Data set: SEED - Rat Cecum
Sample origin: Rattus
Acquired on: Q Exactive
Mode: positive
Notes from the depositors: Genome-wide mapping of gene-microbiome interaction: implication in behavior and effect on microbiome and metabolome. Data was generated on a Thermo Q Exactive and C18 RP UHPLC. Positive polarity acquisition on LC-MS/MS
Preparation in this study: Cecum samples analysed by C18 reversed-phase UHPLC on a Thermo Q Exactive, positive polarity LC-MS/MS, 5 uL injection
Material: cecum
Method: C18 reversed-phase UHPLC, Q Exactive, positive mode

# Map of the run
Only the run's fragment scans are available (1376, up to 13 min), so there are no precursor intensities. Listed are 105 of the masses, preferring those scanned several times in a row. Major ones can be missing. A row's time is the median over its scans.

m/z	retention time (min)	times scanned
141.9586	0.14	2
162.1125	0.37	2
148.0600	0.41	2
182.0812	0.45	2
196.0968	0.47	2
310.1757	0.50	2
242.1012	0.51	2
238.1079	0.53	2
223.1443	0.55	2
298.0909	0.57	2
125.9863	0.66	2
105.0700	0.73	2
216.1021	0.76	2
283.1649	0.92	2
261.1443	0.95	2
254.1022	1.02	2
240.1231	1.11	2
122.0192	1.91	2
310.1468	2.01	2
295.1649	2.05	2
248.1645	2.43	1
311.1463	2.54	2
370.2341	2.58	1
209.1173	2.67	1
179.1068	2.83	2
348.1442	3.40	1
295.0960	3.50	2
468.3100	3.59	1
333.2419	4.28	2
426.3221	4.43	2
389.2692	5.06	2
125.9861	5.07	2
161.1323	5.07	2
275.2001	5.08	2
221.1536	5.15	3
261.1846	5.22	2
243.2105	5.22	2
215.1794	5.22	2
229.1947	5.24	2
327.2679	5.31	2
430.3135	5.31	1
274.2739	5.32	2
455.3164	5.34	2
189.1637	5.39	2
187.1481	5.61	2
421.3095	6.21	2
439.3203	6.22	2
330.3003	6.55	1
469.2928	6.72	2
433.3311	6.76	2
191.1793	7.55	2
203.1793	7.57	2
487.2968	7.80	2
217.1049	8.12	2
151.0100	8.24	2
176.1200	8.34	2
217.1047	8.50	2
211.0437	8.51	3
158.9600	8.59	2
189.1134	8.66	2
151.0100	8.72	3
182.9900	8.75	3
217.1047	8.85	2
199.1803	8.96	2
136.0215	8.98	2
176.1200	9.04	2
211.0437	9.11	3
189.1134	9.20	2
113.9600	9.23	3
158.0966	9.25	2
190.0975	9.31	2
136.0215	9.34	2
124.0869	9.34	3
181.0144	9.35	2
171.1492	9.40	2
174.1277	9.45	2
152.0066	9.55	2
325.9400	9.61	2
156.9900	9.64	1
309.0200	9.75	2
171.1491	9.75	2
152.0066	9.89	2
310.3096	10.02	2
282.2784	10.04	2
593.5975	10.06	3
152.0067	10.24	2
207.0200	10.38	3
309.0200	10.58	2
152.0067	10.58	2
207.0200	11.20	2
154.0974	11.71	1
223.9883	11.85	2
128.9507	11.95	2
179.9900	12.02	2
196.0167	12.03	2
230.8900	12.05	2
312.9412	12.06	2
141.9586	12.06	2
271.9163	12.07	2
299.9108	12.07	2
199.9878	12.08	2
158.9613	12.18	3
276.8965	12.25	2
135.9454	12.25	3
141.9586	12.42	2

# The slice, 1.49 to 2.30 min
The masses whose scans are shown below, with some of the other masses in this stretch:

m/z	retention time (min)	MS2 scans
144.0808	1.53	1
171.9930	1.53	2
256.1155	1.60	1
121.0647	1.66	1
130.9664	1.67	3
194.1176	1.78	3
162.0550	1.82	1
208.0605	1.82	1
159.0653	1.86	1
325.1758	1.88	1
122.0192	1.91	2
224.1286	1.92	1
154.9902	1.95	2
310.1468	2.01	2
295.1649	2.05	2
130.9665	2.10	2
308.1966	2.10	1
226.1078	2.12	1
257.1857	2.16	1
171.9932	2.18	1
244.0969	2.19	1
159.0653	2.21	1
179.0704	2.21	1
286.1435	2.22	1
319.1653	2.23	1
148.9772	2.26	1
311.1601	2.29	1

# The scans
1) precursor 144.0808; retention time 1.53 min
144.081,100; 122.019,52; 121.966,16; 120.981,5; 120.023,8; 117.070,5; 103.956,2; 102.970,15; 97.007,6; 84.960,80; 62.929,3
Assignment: Likely inorganic or metal-containing ion. This scan alone may not settle the call. (p = 0.78)

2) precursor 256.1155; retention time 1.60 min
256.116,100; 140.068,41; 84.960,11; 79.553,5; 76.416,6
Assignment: Best ion formula, uncertain: C10H19NNaO5+. This scan alone may not settle the call. (p = 0.69).
Peaks: m/z 140.068 C5H11NNaO2+; m/z 256.116 C10H19NNaO5+ (precursor)

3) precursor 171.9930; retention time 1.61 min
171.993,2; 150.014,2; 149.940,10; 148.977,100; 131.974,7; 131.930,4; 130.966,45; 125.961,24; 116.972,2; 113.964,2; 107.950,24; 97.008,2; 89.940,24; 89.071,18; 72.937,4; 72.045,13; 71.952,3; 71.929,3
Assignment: Likely inorganic or metal-containing ion. (p = 0.80)

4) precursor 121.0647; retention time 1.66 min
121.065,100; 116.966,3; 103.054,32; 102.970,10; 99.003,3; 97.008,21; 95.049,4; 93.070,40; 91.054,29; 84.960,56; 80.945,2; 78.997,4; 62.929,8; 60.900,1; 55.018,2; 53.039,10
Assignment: Composition C8H9O+; not identified further. This scan alone may not settle the call. (p = 0.94).
Peaks: m/z 53.039 C4H5+ (loss of C4H4O); m/z 91.054 C7H7+ (loss of CH2O); m/z 93.070 C7H9+ (loss of CO); m/z 95.049 C6H7O+ (loss of C2H2); m/z 103.054 C8H7+ (loss of H2O); m/z 121.065 C8H9O+ (precursor)

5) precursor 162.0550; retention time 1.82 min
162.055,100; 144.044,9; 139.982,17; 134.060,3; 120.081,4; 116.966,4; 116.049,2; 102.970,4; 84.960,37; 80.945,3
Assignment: Best ion formula, uncertain: C9H8NO2+.

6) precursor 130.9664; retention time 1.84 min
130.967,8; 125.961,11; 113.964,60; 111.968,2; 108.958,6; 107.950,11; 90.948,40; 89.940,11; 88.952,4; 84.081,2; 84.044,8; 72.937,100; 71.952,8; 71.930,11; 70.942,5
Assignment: Likely inorganic or metal-containing ion. (p = 0.80)

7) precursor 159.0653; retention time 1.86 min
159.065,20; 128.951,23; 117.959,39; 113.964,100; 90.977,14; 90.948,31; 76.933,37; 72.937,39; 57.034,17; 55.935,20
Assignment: Best ion formula, uncertain: C7H11O4+. This scan alone may not settle the call. Much of the strong signal is not assigned to this ion.

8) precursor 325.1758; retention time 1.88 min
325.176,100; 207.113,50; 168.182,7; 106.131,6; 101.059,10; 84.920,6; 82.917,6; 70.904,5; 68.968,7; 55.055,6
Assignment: Best ion formula, uncertain: C16H25N2O5+. This scan alone may not settle the call. (p = 0.72).
Peaks: m/z 55.055 C4H7+; m/z 101.059 C5H9O2+; m/z 207.113 C11H15N2O2+; m/z 325.176 C16H25N2O5+ (precursor)

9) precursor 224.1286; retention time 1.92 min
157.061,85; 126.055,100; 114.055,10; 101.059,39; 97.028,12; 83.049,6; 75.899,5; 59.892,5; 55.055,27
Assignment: By mass alone: 126.055 C6H8NO2+, 114.055 C5H8NO2+, 101.059 C5H9O2+, 97.028 C5H5O2+, 83.049 C5H7O+, 55.055 C4H7+.

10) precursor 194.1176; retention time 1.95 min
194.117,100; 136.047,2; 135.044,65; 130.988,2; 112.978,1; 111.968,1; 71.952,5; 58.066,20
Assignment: Tentatively (4-carboxyphenyl)methyl-trimethylazanium, C[N+](C)(C)Cc1ccc(C(=O)O)cc1 (C11H16NO2, [M]+). (p = 0.57).
Peaks: m/z 58.066 C3H8N+; m/z 135.044 C8H7O2+ (loss of C3H9N); m/z 194.117 C11H16NO2+ (precursor)
Structure candidates for C11H16NO2 [M]+, most likely first: (4-carboxyphenyl)methyl-trimethylazanium, C[N+](C)(C)Cc1ccc(C(=O)O)cc1 (0.57); (3-carboxyphenyl)methyl-trimethylazanium, C[N+](C)(C)Cc1cccc(C(=O)O)c1 (0.06); not listed (0.37)

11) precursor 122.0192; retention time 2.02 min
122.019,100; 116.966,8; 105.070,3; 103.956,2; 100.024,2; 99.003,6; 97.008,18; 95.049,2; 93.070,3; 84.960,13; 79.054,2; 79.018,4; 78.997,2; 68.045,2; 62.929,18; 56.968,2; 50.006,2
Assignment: Not annotated.

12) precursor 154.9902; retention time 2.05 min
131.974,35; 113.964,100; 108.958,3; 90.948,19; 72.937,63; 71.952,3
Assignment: Likely inorganic or metal-containing ion. (p = 0.80)

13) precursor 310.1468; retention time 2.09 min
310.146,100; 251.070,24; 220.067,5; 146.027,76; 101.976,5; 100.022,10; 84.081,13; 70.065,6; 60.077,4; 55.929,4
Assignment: Best ion formula, uncertain: C16H24NO3S+. This scan alone may not settle the call. (p = 0.80).
Peaks: m/z 70.065 C4H8N+; m/z 84.081 C5H10N+; m/z 100.022 C4H6NS+; m/z 146.027 C5H8NO2S+; m/z 310.146 C16H24NO3S+ (precursor)
Structure candidates for C16H23NO3S [M+H]+, most likely first: CCC(C)(C)c1ccc(OCC2NC(C(=O)O)CS2)cc1 (0.24); Cc1ccc(C(C)(C)C)c(OCC2NC(C(=O)O)CS2)c1 (0.07); not listed (0.69)

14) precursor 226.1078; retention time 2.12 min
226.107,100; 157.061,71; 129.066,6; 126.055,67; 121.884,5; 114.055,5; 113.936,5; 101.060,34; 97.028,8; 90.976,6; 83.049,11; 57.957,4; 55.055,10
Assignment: Best ion formula, uncertain: C11H16NO4+. (p = 0.63).
Peaks: m/z 55.055 C4H7+; m/z 83.049 C5H7O+; m/z 97.028 C5H5O2+; m/z 101.060 C5H9O2+; m/z 114.055 C5H8NO2+; m/z 126.055 C6H8NO2+; m/z 226.107 C11H16NO4+ (precursor)
Structure candidates for C11H15NO4 [M+H]+, most likely first: 5-(3-hydroxy-2-methyl-4-oxo-1-pyridinyl)pentanoic acid, Cc1c(O)c(=O)ccn1CCCCC(=O)O (0.35); not listed (0.65)

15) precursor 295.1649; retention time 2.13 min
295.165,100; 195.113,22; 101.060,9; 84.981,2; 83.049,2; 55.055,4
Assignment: Composition C15H23N2O4+; not identified further. This scan alone may not settle the call. (p = 0.97).
Peaks: m/z 55.055 C4H7+; m/z 83.049 C5H7O+; m/z 101.060 C5H9O2+; m/z 195.113 C10H15N2O2+; m/z 295.165 C15H23N2O4+ (precursor)

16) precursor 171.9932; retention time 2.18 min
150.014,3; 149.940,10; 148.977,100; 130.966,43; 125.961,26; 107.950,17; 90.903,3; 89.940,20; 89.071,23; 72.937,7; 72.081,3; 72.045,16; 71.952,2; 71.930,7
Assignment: Likely inorganic or metal-containing ion. (p = 0.80)

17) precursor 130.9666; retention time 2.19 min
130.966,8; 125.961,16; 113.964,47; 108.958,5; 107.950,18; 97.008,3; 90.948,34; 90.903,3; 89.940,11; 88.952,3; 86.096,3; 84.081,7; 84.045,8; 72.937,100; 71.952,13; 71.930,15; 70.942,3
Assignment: Likely inorganic or metal-containing ion. (p = 0.80)

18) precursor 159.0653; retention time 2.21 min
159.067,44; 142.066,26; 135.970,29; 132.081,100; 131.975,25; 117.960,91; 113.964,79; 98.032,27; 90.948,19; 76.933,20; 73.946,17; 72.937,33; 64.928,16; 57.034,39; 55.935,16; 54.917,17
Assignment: Best ion formula, uncertain: C7H11O4+. This scan alone may not settle the call. Much of the strong signal is not assigned to this ion.

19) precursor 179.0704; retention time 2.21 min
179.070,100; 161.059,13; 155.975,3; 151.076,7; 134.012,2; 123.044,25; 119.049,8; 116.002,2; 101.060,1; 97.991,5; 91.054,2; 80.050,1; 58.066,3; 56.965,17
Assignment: C10H11O3+; most likely C10H10O3 as [M+H]+. No structure assigned. (p = 0.76).
Peaks: m/z 91.054 C7H7+ (loss of C3H4O3); m/z 119.049 C8H7O+ (loss of C2H4O2); m/z 123.044 C7H7O2+ (loss of C3H4O); m/z 151.076 C9H11O2+ (loss of CO); m/z 161.059 C10H9O2+ (loss of H2O); m/z 179.070 C10H11O3+ (precursor)
Structure candidates for C10H10O3 [M+H]+, most likely first: 5,6-dihydroxy-2-methyl-2,3-dihydroinden-1-one, CC1Cc2cc(O)c(O)cc2C1=O (0.09); Coniferyl aldehyde, COc1cc(C=CC=O)ccc1O (0.05); not listed (0.86)

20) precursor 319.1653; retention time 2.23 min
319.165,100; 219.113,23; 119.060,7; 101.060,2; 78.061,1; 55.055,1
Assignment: C17H23N2O4+; most likely C17H22N2O4 as [M+H]+. No structure assigned. This scan alone may not settle the call. (p = 0.71).
Peaks: m/z 55.055 C4H7+; m/z 101.060 C5H9O2+; m/z 119.060 C7H7N2+; m/z 219.113 C12H15N2O2+; m/z 319.165 C17H23N2O4+ (precursor)

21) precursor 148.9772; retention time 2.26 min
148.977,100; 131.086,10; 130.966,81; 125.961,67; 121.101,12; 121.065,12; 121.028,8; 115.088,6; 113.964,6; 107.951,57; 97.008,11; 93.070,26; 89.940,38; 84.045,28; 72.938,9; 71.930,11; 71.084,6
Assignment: Reads as iron adduct ion (FeC2H7NO3+). (p = 0.97)

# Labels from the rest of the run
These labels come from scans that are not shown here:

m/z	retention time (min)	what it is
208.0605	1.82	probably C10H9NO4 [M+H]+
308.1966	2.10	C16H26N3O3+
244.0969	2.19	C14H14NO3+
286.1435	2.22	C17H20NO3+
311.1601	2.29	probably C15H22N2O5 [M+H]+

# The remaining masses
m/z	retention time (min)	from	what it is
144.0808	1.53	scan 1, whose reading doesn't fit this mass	unlabelled
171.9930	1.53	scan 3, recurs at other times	probably an inorganic or metal-containing ion (perhaps background, or a peak's tail)
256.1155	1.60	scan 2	tentatively C10H19NNaO5+
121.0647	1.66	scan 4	probably C8H9O+
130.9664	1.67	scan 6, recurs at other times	probably an inorganic or metal-containing ion (perhaps background, or a peak's tail)
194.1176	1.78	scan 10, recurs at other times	tentatively (4-carboxyphenyl)methyl-trimethylazanium, C11H16NO2 [M]+, usually a lab contaminant (perhaps background, or a peak's tail)
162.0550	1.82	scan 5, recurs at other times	tentatively C9H8NO2+ (perhaps background, or a peak's tail)
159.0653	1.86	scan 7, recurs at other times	tentatively C7H11O4+ (the spectrum may be mixed) (perhaps background, or a peak's tail)
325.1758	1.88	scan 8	tentatively C16H25N2O5+
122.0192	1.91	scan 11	unlabelled
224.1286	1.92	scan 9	unlabelled
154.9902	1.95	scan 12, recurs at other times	probably an inorganic or metal-containing ion (perhaps background, or a peak's tail)
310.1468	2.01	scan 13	tentatively C16H24NO3S+
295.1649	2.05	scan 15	probably C15H23N2O4+
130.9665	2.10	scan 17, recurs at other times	probably an inorganic or metal-containing ion (perhaps background, or a peak's tail)
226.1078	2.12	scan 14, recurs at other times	tentatively C11H16NO4+ (perhaps background, or a peak's tail)
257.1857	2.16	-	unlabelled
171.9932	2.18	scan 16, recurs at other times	probably an inorganic or metal-containing ion (perhaps background, or a peak's tail)
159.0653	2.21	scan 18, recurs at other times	tentatively C7H11O4+ (the spectrum may be mixed) (perhaps background, or a peak's tail)
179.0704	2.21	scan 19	probably C10H10O3 [M+H]+
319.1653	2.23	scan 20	probably C17H22N2O4 [M+H]+
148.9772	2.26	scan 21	probably an iron adduct ion